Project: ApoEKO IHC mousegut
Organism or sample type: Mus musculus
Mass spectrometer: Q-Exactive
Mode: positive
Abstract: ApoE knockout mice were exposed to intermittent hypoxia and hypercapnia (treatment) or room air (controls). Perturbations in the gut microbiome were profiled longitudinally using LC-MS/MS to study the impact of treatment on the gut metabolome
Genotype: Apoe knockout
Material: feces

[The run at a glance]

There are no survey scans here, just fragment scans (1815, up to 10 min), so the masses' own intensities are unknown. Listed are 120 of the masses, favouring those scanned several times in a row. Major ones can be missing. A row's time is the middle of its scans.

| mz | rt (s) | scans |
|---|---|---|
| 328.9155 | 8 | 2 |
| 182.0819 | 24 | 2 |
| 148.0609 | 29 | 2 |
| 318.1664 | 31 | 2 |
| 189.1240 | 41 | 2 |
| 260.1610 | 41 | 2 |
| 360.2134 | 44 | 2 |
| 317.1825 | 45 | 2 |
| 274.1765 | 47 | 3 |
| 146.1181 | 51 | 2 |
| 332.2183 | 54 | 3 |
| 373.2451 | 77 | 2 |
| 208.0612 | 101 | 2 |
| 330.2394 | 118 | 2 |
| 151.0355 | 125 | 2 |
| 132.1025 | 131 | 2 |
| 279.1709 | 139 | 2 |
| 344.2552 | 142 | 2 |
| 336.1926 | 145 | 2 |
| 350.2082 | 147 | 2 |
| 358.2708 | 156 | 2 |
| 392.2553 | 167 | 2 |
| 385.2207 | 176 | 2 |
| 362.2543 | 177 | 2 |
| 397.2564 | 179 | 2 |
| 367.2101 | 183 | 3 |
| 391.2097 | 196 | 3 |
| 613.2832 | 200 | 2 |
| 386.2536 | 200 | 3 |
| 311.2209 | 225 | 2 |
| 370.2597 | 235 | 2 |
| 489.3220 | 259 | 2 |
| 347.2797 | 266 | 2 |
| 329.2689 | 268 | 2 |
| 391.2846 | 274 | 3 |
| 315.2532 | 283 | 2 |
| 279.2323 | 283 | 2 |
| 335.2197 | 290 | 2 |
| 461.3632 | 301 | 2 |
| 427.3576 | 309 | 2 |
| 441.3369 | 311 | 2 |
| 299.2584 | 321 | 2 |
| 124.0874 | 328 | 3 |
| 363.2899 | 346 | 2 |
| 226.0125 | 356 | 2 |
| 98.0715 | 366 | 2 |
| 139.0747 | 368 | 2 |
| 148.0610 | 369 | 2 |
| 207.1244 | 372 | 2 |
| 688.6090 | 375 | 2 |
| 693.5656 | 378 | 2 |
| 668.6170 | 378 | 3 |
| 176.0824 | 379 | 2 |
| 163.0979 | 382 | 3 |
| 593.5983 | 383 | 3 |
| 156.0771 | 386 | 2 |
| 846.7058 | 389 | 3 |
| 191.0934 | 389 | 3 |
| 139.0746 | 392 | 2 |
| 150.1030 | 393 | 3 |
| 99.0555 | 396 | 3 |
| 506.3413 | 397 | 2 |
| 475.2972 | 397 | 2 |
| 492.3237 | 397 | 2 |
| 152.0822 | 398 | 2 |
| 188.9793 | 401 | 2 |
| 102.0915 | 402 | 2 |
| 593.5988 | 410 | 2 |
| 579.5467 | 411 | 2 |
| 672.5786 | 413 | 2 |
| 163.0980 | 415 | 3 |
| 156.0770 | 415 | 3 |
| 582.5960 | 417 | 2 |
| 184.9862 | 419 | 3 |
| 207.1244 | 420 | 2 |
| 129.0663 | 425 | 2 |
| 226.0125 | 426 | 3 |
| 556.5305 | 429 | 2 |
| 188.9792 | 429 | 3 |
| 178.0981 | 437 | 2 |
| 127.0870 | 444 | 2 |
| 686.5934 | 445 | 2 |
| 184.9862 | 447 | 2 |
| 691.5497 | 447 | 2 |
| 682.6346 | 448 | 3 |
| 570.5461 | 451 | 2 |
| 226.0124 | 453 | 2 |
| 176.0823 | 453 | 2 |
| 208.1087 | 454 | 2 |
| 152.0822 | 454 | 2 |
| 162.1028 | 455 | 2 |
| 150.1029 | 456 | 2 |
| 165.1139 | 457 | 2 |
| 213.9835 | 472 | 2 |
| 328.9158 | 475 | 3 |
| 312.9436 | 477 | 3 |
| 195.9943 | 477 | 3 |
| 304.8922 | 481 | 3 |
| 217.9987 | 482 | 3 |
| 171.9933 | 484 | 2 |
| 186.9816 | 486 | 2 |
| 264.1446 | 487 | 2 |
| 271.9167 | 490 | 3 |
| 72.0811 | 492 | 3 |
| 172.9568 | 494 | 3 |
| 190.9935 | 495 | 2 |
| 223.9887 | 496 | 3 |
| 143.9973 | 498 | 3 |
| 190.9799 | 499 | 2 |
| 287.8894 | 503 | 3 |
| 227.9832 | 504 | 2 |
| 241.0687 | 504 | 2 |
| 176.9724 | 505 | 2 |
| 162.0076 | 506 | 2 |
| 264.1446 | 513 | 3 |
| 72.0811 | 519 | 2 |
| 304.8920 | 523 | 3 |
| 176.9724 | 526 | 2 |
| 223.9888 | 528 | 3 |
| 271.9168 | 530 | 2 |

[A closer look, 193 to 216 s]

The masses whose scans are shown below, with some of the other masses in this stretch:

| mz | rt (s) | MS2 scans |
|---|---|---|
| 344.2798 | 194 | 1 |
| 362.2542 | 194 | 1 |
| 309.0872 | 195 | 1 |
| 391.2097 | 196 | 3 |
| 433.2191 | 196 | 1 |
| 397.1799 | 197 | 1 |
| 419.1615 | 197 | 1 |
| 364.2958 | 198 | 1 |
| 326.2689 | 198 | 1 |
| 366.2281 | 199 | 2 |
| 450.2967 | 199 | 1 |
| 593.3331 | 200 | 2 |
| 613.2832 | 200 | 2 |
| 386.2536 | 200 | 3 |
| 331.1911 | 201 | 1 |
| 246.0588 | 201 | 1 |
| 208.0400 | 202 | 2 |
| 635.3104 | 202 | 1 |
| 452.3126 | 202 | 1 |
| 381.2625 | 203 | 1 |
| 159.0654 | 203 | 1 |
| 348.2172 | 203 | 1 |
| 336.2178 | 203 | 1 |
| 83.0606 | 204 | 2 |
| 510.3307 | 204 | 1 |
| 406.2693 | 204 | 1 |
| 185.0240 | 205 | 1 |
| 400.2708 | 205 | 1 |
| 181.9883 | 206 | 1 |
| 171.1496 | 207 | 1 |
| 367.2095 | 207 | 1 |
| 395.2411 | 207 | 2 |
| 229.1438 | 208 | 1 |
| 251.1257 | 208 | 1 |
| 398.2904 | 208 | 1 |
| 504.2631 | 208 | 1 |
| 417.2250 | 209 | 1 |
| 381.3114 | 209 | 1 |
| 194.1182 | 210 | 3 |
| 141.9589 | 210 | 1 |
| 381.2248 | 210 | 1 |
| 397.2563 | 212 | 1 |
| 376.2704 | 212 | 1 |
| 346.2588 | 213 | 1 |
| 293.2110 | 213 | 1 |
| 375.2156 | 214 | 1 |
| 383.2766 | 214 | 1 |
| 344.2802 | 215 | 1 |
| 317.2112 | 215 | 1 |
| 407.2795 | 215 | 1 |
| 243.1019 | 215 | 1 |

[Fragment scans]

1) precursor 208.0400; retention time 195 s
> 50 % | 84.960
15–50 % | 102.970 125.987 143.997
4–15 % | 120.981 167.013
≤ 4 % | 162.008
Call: Reads as calcium adduct ion (CaC7H10N3O2+).

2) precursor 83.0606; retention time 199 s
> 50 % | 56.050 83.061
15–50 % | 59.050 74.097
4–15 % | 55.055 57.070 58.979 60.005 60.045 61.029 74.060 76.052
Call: Neutral losses: HCN to 56.050. Tentatively Fomepizole, Cc1cn[nH]c1 (C4H6N2, [M+H]+).

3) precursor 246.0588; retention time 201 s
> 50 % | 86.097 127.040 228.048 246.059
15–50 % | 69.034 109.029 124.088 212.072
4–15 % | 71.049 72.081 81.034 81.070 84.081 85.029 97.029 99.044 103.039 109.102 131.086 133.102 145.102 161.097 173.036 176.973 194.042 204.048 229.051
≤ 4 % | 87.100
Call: Neutral losses: H2O to 228.048, H2S to 212.072, C2H2O to 204.048. Composition C13H12NO2S+; not identified further. A better scan would help confirm this.

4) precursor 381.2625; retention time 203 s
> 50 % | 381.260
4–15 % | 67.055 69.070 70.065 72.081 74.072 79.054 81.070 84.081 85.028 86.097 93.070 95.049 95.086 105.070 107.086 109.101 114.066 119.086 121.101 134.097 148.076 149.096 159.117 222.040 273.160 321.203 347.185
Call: Small ions: 93.070 C7H9+, 86.097 C5H12N+, 84.081 C5H10N+, 74.072 C2H8N3+, 72.081 C4H10N+. No formula scored well. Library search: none.

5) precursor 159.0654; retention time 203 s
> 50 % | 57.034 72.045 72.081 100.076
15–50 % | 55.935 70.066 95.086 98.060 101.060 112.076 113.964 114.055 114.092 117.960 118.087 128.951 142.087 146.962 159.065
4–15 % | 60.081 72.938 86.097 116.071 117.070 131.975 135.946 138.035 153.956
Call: Small ions: 114.055 C5H8NO2+, 101.060 C5H9O2+, 98.060 C5H8NO+, 57.034 C3H5O+. No formula scored well. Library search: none.

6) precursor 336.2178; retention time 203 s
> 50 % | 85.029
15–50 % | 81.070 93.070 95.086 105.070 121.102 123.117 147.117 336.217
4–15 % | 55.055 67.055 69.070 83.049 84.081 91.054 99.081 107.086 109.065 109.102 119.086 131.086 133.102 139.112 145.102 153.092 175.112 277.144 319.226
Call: Best ion formula, uncertain: C19H30NO4+.

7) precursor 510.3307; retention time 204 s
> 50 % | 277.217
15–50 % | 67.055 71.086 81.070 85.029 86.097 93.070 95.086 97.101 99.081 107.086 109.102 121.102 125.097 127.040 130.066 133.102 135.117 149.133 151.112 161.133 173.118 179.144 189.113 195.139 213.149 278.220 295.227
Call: C24H48NO10+; most likely C24H44O10 as [M+NH4]+. No structure assigned.

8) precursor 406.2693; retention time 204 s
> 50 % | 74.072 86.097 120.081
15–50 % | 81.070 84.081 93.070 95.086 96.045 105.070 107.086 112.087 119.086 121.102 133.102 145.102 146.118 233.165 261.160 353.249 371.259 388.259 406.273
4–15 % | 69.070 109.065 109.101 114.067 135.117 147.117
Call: Neutral losses: H2O to 388.259. Best ion formula, uncertain: C22H36N3O4+.

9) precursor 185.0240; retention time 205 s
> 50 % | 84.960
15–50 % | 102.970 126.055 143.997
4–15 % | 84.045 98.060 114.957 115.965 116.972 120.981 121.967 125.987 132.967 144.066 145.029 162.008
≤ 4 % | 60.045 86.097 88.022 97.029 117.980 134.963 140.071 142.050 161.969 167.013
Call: Reads as calcium adduct ion (CaC5H9N2O3+).

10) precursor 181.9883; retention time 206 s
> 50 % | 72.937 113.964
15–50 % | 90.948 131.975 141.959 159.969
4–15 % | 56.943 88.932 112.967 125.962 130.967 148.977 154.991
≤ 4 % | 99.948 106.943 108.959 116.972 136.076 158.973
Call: Reads as inorganic or metal-containing ion.

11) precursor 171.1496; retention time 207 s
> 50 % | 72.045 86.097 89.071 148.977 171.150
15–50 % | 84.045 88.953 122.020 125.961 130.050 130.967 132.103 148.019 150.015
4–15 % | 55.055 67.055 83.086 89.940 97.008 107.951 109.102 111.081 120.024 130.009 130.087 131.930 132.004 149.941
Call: Best ion formula, uncertain: C9H19N2O+. A better scan would help confirm this.

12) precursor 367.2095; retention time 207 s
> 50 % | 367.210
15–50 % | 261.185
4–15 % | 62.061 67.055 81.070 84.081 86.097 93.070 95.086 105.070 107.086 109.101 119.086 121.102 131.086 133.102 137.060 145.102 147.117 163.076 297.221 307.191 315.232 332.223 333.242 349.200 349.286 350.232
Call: Neutral losses: H2O to 349.200. Small ions: 119.086 C9H11+, 107.086 C8H11+, 105.070 C8H9+, 95.086 C7H11+, 81.070 C6H9+. No formula scored well. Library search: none.

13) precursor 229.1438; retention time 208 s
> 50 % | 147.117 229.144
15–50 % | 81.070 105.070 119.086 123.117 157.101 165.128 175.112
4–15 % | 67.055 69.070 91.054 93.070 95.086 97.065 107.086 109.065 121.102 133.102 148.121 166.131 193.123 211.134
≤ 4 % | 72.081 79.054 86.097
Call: Level 3: C12H20O4 | [M+H]+ | FA 12:2;O2 or isomer. (fatty acid)

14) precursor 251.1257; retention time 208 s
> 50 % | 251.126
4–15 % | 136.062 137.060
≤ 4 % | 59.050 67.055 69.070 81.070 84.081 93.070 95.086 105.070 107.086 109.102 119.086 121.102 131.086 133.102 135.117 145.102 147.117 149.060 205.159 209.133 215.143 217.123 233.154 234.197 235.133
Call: Elutes with scan 13, and together they fit one molecule, C12H20O4, as [M+H]+ there and [M+Na]+ here. Without that clue: Small ions: 136.062 C5H6N5+, 95.086 C7H11+, 93.070 C7H9+, 81.070 C6H9+, 59.050 C3H7O+. Candidate ion formulas, none certain: C10H15N6O2+ 0.14. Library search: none.

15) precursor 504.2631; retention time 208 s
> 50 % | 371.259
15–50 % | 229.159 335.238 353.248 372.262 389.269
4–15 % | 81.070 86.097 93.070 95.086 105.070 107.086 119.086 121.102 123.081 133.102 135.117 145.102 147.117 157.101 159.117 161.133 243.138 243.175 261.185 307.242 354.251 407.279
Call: Composition C24H42NO8S+; not identified further.

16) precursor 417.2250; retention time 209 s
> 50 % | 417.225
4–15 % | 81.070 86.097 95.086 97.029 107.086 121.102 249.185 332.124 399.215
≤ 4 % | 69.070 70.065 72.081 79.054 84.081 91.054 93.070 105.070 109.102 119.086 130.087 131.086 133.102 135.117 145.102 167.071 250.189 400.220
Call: Neutral losses: H2O to 399.215. Small ions: 121.102 C9H13+, 107.086 C8H11+, 97.029 C5H5O2+, 86.097 C5H12N+, 81.070 C6H9+. Candidate ion formulas, none certain: C19H33N2O8+ 0.22. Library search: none.

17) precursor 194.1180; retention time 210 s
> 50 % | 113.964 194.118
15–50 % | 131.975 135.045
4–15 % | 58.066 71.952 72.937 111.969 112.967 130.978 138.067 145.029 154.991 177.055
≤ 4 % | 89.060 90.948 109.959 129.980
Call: Neutral losses: C3H9N to 135.045. Best ion formula, uncertain: C11H16NO2+. A better scan would help confirm this. Much of the strong signal is not assigned to this ion.

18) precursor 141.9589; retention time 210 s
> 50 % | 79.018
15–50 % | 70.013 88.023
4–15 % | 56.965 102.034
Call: No formula scored well. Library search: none.

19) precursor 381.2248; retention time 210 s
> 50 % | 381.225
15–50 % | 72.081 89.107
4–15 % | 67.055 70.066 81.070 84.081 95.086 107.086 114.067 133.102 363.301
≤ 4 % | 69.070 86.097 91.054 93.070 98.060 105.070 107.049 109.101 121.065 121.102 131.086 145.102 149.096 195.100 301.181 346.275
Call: Small ions: 114.067 C4H8N3O+, 95.086 C7H11+, 89.107 C4H13N2+, 81.070 C6H9+, 72.081 C4H10N+. No formula scored well. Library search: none.

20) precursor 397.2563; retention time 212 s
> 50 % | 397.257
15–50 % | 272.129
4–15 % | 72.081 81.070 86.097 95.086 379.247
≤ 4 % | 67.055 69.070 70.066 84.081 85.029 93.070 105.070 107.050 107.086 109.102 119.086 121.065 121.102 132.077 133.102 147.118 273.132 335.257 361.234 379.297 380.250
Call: Neutral losses: H2O to 379.247. Small ions: 107.050 C7H7O+, 95.086 C7H11+, 86.097 C5H12N+, 81.070 C6H9+, 72.081 C4H10N+. No formula scored well. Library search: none.

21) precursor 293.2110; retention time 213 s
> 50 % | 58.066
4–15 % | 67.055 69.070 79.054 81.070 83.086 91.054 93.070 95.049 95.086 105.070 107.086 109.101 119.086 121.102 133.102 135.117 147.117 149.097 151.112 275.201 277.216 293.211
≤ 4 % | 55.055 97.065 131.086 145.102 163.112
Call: Neutral losses: H2O to 275.201. Composition C18H29O3+; not identified further. Much of the strong signal is not assigned to this ion.

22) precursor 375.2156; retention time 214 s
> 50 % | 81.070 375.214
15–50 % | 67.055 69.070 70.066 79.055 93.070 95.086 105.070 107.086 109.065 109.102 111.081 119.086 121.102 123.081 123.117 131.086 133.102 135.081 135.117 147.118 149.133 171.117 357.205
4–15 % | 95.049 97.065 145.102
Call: Neutral losses: H2O to 357.205. Small ions: 121.102 C9H13+, 107.086 C8H11+, 95.086 C7H11+, 93.070 C7H9+, 81.070 C6H9+. No formula scored well. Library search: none.

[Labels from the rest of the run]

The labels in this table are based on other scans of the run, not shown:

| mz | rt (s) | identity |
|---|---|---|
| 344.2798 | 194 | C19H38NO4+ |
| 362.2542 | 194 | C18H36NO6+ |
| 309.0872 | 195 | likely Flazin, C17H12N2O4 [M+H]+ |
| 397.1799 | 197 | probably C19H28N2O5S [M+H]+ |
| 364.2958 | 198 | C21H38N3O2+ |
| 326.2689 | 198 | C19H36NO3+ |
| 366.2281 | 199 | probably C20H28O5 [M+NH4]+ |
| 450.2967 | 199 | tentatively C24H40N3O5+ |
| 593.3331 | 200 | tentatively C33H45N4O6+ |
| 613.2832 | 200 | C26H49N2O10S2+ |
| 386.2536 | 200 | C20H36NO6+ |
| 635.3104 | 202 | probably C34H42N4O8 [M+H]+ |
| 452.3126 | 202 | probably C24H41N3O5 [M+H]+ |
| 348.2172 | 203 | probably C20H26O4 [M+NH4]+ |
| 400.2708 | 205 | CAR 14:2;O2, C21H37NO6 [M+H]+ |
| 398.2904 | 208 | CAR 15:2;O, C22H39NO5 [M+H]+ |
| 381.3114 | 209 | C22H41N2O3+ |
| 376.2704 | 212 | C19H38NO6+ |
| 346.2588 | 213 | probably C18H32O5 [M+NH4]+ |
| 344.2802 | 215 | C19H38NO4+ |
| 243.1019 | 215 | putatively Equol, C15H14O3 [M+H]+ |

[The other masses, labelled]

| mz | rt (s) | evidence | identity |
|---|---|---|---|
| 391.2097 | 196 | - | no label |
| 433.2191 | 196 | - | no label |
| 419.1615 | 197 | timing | probably [M+Na]+ of the molecule that gives 397.1799 (C19H28N2O5S) |
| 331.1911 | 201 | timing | probably [M+H-H2O]+ of the molecule that gives 366.2281 (C20H28O5) |
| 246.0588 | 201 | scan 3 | probably C13H12NO2S+ |
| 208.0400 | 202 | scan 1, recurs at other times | probably a calcium adduct ion (perhaps background, or a peak's tail) |
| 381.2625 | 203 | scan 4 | no label |
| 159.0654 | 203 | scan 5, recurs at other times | no label (perhaps background, or a peak's tail) |
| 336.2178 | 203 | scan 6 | tentatively C19H30NO4+ |
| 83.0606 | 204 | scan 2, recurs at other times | tentatively Fomepizole, C4H6N2 [M+H]+ (perhaps background, or a peak's tail) |
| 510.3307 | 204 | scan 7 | probably C24H44O10 [M+NH4]+ |
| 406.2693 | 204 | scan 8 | tentatively C22H36N3O4+ |
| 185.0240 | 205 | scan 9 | probably a calcium adduct ion |
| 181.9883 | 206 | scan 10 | probably an inorganic or metal-containing ion |
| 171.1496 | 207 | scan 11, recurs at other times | tentatively C9H19N2O+ (perhaps background, or a peak's tail) |
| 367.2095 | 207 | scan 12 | no label |
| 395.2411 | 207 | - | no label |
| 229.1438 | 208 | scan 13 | tentatively FA 12:2;O2 or an isomer, C12H20O4 [M+H]+ |
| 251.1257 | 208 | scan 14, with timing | probably [M+Na]+ of the molecule that gives 229.1438 (tentatively FA 12:2;O2 or an isomer) |
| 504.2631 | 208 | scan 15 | probably C24H42NO8S+ |
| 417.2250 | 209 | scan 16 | no label |
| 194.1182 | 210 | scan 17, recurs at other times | tentatively C11H16NO2+ (the spectrum may be mixed) (perhaps background, or a peak's tail) |
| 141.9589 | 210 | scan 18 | no label |
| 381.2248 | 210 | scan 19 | no label |
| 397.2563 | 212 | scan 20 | no label |
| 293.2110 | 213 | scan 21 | probably C18H29O3+ (the spectrum may be mixed) |
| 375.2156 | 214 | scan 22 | no label |
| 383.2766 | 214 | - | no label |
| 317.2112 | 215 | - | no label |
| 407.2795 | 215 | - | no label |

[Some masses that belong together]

- At 197 s, 2 masses probably come from one molecule, C19H28N2O5S: 397.1799 [M+H]+ and 419.1615 [M+Na]+.
- At 199 s, 2 masses probably come from one molecule, C20H28O5: 366.2281 [M+NH4]+ and 331.1911 [M+H-H2O]+.
- At 208 s, 2 masses probably come from one molecule, tentatively FA 12:2;O2 or an isomer (C12H20O4): 229.1438 [M+H]+ and 251.1257 [M+Na]+.